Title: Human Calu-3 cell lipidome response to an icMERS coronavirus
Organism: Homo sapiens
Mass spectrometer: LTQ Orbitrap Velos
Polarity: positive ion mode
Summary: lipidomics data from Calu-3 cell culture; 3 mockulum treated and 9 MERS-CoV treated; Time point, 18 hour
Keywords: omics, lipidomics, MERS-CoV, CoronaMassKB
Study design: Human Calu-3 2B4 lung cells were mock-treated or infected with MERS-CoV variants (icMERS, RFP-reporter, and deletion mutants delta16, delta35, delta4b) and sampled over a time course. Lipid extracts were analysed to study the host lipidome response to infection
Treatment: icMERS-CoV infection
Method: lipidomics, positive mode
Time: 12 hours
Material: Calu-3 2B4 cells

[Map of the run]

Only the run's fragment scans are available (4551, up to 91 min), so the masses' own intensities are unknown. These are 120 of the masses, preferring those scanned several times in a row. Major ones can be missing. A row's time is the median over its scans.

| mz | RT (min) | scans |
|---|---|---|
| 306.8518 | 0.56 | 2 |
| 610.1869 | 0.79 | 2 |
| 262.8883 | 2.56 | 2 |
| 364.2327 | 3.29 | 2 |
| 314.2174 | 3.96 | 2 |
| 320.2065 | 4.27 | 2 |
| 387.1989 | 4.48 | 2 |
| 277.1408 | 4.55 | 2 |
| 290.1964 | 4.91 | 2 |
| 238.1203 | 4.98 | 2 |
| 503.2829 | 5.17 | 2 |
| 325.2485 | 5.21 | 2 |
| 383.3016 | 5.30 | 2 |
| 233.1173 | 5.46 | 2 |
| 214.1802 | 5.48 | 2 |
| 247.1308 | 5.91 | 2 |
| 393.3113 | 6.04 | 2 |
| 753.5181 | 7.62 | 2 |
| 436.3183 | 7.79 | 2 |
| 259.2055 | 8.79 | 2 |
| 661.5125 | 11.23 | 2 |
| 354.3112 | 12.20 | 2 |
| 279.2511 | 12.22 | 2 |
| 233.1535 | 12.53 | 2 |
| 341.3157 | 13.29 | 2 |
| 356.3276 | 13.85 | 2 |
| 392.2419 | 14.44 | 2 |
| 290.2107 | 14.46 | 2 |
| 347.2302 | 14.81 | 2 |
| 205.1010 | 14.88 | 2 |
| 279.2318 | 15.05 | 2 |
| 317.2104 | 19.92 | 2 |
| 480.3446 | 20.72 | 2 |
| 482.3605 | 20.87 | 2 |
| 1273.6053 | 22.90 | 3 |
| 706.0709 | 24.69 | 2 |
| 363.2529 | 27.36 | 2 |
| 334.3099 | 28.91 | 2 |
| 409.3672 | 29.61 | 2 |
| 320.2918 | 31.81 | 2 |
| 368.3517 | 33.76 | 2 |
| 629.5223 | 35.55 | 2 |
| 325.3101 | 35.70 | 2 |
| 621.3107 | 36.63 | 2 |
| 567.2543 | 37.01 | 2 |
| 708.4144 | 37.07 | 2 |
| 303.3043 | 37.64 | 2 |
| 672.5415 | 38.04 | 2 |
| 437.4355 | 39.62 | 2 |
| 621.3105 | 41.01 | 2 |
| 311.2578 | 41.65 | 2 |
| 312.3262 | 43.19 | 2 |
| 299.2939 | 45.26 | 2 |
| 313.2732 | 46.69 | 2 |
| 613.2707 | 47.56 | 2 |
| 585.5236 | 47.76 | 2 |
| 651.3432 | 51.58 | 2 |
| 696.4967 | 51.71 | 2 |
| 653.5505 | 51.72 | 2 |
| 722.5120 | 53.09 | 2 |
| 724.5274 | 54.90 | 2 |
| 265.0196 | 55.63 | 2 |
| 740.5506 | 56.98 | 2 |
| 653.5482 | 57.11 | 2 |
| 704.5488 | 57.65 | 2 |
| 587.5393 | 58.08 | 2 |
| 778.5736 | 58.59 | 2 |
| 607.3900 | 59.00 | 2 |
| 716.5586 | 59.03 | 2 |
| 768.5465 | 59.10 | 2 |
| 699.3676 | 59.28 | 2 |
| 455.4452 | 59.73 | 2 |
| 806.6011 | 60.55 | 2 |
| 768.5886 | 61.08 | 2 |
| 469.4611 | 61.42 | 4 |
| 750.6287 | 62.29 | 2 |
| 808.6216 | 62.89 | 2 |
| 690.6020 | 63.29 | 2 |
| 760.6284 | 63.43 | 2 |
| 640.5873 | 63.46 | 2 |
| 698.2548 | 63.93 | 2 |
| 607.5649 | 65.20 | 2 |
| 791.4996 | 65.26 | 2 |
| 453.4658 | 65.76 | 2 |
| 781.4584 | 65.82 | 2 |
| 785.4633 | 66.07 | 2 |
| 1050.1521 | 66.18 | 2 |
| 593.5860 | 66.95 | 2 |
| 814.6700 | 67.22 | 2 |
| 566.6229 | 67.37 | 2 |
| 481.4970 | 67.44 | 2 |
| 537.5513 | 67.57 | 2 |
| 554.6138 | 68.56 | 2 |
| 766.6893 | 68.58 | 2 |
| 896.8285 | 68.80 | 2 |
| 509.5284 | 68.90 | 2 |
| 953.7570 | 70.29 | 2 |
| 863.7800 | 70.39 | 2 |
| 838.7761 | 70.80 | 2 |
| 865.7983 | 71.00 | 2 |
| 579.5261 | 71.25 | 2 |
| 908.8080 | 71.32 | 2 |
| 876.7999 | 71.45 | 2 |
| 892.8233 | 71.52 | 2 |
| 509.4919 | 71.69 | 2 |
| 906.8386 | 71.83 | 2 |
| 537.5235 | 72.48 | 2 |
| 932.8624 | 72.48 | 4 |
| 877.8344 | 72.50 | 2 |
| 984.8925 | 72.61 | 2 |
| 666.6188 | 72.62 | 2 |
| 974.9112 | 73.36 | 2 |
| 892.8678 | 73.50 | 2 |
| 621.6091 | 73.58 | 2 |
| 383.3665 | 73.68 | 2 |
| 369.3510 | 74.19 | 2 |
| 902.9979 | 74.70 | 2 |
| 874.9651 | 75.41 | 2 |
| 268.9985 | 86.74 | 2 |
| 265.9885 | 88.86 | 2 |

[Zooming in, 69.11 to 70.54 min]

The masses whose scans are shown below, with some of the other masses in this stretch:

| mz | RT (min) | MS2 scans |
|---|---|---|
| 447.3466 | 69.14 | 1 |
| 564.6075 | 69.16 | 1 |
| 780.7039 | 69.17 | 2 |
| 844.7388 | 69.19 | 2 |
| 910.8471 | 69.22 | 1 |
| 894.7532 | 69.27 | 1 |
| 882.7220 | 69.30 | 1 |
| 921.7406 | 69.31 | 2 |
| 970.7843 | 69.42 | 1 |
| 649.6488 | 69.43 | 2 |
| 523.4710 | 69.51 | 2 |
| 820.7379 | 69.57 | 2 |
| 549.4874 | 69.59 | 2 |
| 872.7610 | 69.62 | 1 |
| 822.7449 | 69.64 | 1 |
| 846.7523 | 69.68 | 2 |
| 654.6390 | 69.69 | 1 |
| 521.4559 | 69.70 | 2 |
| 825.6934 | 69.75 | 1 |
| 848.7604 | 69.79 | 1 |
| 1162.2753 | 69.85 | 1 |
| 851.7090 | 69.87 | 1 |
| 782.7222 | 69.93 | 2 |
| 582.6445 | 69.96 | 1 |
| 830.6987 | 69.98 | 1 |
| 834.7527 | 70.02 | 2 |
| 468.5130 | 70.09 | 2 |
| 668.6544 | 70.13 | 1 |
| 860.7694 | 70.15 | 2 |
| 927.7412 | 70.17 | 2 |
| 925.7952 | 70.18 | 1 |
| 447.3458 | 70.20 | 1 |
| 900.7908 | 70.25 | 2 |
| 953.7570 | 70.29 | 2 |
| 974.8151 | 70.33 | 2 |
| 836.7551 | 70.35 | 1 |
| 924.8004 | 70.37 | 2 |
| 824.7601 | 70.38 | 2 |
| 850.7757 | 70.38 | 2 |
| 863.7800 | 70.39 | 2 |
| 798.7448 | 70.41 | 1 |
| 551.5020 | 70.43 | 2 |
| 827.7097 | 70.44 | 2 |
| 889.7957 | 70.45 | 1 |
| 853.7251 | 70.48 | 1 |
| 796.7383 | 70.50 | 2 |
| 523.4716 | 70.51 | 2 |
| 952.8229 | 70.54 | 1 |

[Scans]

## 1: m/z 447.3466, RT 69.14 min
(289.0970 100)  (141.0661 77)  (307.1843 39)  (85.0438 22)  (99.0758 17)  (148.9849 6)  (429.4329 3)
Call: Composition C28H47O4+; not identified further. A better scan would help confirm this. Some main peaks are unassigned, so the spectrum may be mixed.

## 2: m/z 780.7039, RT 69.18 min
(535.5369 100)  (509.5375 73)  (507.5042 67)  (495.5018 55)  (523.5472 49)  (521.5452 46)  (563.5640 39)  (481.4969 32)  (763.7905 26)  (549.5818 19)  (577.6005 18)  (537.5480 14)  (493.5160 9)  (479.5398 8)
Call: Tentative composition C48H94NO6+. A better scan would help confirm this.

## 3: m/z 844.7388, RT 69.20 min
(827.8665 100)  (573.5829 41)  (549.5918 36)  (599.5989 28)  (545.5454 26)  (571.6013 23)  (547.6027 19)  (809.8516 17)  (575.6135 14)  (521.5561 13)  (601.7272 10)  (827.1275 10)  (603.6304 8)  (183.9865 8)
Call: Tentative composition C53H98NO6+.

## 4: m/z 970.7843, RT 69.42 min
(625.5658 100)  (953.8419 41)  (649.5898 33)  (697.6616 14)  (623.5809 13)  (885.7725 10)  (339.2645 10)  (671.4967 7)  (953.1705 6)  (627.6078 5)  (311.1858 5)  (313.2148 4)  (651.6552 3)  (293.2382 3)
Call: Tentative composition C63H104NO6+. (p = 0.81). Likely class: Glycerolipids.
Peak formulas, by exact mass: 649.5898 C45H77O2+; 627.6078 C43H79O2+; 311.1858 C17H27O5+

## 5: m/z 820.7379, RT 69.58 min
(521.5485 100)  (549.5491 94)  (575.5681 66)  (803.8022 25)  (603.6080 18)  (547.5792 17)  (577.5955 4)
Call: Composition C51H98NO6+; not identified further. A better scan would help confirm this.

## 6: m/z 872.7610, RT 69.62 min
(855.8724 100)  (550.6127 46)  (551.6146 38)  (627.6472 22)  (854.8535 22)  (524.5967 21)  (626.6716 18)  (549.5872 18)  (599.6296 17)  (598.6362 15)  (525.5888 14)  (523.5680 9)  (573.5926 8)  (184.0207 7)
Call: Tentative composition C55H100NO6+. The selected precursor is its M+2 isotope peak.

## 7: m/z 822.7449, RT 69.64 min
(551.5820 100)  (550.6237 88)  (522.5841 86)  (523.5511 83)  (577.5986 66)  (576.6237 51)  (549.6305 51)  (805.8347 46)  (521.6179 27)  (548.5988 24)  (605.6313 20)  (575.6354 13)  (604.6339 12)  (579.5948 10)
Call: Tentative composition C51H98NO6+. The selected precursor is its M+2 isotope peak.

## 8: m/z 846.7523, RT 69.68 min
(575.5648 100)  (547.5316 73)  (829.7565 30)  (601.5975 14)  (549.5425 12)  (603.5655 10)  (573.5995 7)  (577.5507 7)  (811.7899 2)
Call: Composition C53H100NO6+; not identified further. (p = 0.96) Likely class: Glycerolipids. A better scan would help confirm this.

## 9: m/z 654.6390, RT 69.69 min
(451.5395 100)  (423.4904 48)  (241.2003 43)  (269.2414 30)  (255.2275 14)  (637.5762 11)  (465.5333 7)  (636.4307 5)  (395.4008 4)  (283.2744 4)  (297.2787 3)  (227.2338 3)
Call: Tentative composition C41H84NO4+. Some main peaks are unassigned, so the spectrum may be mixed.

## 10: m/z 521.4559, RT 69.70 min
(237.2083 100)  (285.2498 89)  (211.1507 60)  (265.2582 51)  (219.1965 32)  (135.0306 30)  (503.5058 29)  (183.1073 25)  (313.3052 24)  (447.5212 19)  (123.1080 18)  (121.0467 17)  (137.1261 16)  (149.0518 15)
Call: Composition C33H61O4+; not identified further. A better scan would help confirm this. Some main peaks are unassigned, so the spectrum may be mixed.

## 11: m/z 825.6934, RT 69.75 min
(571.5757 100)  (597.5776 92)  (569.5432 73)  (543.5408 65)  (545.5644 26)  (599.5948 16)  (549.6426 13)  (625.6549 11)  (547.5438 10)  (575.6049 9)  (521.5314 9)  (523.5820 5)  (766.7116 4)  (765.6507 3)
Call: Composition C51H94NaO6+; not identified further. A better scan would help confirm this.

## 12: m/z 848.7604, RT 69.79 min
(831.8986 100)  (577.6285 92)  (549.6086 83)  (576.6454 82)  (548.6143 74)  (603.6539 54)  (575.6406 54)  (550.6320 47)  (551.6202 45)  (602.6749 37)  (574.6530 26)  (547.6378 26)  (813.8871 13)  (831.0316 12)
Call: Composition C53H100NO6+; not identified further. The selected precursor is its M+2 isotope peak.

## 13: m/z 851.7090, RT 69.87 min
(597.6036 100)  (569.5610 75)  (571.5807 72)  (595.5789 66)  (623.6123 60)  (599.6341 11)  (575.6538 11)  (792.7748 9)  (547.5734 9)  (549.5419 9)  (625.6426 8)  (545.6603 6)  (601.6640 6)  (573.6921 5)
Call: Composition C53H96NaO6+; not identified further. (p = 0.95). Likely class: Glycerolipids. A better scan would help confirm this.
Peak formulas, by exact mass: 601.6640 C43H85+; 595.5789 C40H76NaO+

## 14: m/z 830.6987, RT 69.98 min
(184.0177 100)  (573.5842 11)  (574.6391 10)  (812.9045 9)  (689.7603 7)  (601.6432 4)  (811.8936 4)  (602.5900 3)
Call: Tentative composition C48H97NO7P+. Some main peaks are unassigned, so the spectrum may be mixed.

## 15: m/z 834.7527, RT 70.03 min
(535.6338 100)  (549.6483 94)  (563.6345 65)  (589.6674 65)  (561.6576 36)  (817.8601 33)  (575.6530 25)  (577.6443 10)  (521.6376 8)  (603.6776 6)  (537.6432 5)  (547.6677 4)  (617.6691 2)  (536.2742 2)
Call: Tentative composition C52H100NO6+.

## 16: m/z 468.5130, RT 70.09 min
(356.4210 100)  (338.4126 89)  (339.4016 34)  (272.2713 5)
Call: Composition C31H66NO+; not identified further. A better scan would help confirm this. Some main peaks are unassigned, so the spectrum may be mixed.

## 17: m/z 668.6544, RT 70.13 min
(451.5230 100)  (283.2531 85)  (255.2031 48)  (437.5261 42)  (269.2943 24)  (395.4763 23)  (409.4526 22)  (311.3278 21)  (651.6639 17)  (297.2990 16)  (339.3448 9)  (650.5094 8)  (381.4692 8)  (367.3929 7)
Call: Tentative composition C42H86NO4+.

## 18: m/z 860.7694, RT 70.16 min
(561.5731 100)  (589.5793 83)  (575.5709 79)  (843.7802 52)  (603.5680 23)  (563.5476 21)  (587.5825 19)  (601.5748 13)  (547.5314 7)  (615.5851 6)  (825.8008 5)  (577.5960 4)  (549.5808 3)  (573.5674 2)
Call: Tentative composition C54H102NO6+. A better scan would help confirm this.

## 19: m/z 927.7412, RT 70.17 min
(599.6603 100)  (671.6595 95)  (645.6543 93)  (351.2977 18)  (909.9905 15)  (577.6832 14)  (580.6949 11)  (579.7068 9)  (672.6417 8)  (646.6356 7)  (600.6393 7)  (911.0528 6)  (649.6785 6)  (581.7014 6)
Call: Composition C59H100NaO6+; not identified further. A better scan would help confirm this.

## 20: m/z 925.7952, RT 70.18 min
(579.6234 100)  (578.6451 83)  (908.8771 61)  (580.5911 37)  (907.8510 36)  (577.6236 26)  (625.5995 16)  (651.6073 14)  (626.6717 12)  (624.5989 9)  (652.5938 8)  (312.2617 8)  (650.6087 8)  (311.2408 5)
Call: Tentative composition C58H105N2O6+. This ion alone may not settle the call.

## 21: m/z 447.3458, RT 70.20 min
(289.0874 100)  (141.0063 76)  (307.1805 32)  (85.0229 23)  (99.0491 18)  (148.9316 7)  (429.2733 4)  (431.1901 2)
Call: Tentative composition C28H47O4+. A better scan would help confirm this. Some main peaks are unassigned, so the spectrum may be mixed.

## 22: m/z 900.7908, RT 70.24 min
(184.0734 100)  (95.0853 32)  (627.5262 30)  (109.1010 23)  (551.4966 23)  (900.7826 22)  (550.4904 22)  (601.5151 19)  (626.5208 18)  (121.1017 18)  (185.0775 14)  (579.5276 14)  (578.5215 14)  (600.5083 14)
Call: Small ions: 121.1017 C9H13+, 109.1010 C8H13+, 95.0853 C7H11+. Formula: undetermined. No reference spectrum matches.

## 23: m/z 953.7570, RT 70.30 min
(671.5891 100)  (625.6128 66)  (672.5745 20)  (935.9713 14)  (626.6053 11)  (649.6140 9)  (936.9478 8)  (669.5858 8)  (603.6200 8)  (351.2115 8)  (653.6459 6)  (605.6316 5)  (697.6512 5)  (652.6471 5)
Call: Composition C61H102NaO6+; not identified further. A better scan would help confirm this.

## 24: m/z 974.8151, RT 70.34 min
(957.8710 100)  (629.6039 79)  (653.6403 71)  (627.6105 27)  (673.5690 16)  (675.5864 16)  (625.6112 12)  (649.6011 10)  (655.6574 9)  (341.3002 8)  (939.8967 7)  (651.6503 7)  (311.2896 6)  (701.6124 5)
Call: Tentative composition C63H108NO6+.

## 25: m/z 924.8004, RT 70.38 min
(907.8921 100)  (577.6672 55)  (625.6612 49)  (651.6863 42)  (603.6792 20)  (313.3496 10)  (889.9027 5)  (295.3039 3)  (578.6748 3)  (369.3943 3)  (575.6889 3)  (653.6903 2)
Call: Tentative composition C59H106NO6+.

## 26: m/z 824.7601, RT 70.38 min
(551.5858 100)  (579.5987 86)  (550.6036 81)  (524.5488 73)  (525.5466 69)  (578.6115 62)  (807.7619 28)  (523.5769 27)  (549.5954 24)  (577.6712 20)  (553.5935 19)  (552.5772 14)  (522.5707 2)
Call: Tentative composition C51H100NO6+. The selected precursor is its M+2 isotope peak.

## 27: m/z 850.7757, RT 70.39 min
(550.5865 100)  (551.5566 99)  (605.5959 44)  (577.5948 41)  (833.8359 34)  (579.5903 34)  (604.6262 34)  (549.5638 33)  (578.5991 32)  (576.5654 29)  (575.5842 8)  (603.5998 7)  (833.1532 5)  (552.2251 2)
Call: Tentative composition C53H102NO6+. The selected precursor is its M+2 isotope peak.

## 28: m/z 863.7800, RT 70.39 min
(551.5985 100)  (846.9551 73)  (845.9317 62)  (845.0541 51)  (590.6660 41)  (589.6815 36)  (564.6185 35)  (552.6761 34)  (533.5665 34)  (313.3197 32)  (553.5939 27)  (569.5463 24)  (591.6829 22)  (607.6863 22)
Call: Tentative composition C53H103N2O6+. This ion alone may not settle the call.

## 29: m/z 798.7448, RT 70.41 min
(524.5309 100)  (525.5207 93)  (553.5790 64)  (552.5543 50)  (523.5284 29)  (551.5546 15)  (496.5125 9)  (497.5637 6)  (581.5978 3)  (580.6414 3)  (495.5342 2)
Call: Tentative composition C49H98NO6+. The selected precursor is its M+2 isotope peak.

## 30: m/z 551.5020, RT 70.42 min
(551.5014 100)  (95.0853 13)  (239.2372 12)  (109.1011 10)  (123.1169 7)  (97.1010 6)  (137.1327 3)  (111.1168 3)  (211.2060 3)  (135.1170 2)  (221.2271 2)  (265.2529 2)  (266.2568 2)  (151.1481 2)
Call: Tentative composition C35H67O4+. A better scan would help confirm this. (p = 0.79).
Peak formulas, by exact mass: 551.5014 precursor; 265.2529 C18H33O+; 239.2372 C16H31O+; 221.2271 C16H29+; 211.2060 C14H27O+; 151.1481 C11H19+; 137.1327 C10H17+; 135.1170 C10H15+; 123.1169 C9H15+; 111.1168 C8H15+; 109.1011 C8H13+; 97.1010 C7H13+; 95.0853 C7H11+

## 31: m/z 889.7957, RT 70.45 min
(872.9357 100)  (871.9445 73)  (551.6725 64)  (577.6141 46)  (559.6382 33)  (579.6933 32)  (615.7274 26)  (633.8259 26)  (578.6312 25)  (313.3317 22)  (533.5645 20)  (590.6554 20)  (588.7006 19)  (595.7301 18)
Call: Tentative composition C55H105N2O6+. This ion alone may not settle the call.

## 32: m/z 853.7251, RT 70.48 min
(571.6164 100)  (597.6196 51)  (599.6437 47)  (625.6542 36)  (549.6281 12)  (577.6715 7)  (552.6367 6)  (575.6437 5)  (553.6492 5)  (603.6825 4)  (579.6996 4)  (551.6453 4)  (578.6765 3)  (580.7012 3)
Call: Likely formula C53H98O6 ([M+Na]+, ion C53H98NaO6+). (p = 0.90). Likely class: Glycerolipids. A better scan would help confirm this.
Peak formulas, by exact mass: 603.6825 C43H87+; 597.6196 C39H81O3+

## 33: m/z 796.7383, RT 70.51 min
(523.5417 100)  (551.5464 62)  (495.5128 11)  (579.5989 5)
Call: Tentative composition C49H98NO6+. A better scan would help confirm this.

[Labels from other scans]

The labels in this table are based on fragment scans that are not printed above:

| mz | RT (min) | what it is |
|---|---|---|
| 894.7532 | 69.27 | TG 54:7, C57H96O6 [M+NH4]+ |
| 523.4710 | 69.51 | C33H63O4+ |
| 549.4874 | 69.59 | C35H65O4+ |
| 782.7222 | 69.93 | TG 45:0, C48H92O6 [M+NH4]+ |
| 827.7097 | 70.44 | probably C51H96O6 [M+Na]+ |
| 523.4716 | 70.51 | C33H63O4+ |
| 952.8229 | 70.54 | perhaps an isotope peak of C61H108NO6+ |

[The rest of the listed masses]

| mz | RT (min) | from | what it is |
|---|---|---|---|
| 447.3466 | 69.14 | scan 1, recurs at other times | probably C28H47O4+ (the spectrum may be mixed) (perhaps background, or a peak's tail) |
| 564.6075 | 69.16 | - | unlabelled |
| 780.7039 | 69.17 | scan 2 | tentatively C48H94NO6+ |
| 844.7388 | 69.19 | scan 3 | tentatively C53H98NO6+ |
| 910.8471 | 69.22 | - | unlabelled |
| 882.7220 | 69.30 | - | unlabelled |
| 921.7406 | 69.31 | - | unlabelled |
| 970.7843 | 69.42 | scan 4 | tentatively C63H104NO6+ |
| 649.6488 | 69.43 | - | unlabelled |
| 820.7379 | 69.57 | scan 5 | probably C51H98NO6+ |
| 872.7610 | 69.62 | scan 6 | perhaps an isotope peak of C55H100NO6+ |
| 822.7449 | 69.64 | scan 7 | perhaps an isotope peak of C51H98NO6+ |
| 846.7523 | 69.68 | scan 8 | probably C53H100NO6+ |
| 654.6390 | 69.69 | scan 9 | tentatively C41H84NO4+ (the spectrum may be mixed) |
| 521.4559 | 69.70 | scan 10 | probably C33H61O4+ (the spectrum may be mixed) |
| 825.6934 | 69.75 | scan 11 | probably C51H94NaO6+ |
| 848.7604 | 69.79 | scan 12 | perhaps an isotope peak of C53H100NO6+ |
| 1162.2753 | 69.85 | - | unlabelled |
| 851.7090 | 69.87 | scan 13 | probably C53H96NaO6+ |
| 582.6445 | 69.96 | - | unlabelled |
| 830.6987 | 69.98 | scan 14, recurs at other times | tentatively C48H97NO7P+ (the spectrum may be mixed) (perhaps background, or a peak's tail) |
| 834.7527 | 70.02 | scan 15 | tentatively C52H100NO6+ |
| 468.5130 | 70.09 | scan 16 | probably C31H66NO+ (the spectrum may be mixed) |
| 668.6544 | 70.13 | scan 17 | tentatively C42H86NO4+ |
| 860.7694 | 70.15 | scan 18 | tentatively C54H102NO6+ |
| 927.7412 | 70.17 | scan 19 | probably C59H100NaO6+ |
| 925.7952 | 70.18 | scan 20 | tentatively C58H105N2O6+ |
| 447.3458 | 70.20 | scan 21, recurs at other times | tentatively C28H47O4+ (the spectrum may be mixed) (perhaps background, or a peak's tail) |
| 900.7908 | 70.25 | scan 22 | unlabelled |
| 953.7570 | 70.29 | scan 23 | probably C61H102NaO6+ |
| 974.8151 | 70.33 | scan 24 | tentatively C63H108NO6+ |
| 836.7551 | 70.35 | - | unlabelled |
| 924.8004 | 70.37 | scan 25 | tentatively C59H106NO6+ |
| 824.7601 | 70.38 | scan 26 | perhaps an isotope peak of C51H100NO6+ |
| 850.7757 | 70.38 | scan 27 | perhaps an isotope peak of C53H102NO6+ |
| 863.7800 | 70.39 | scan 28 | tentatively C53H103N2O6+ |
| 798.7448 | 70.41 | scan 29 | perhaps an isotope peak of C49H98NO6+ |
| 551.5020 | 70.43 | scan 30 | tentatively C35H67O4+ |
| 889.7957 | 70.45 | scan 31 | tentatively C55H105N2O6+ |
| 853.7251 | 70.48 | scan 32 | probably C53H98O6 [M+Na]+ |
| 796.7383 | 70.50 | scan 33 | tentatively C49H98NO6+ |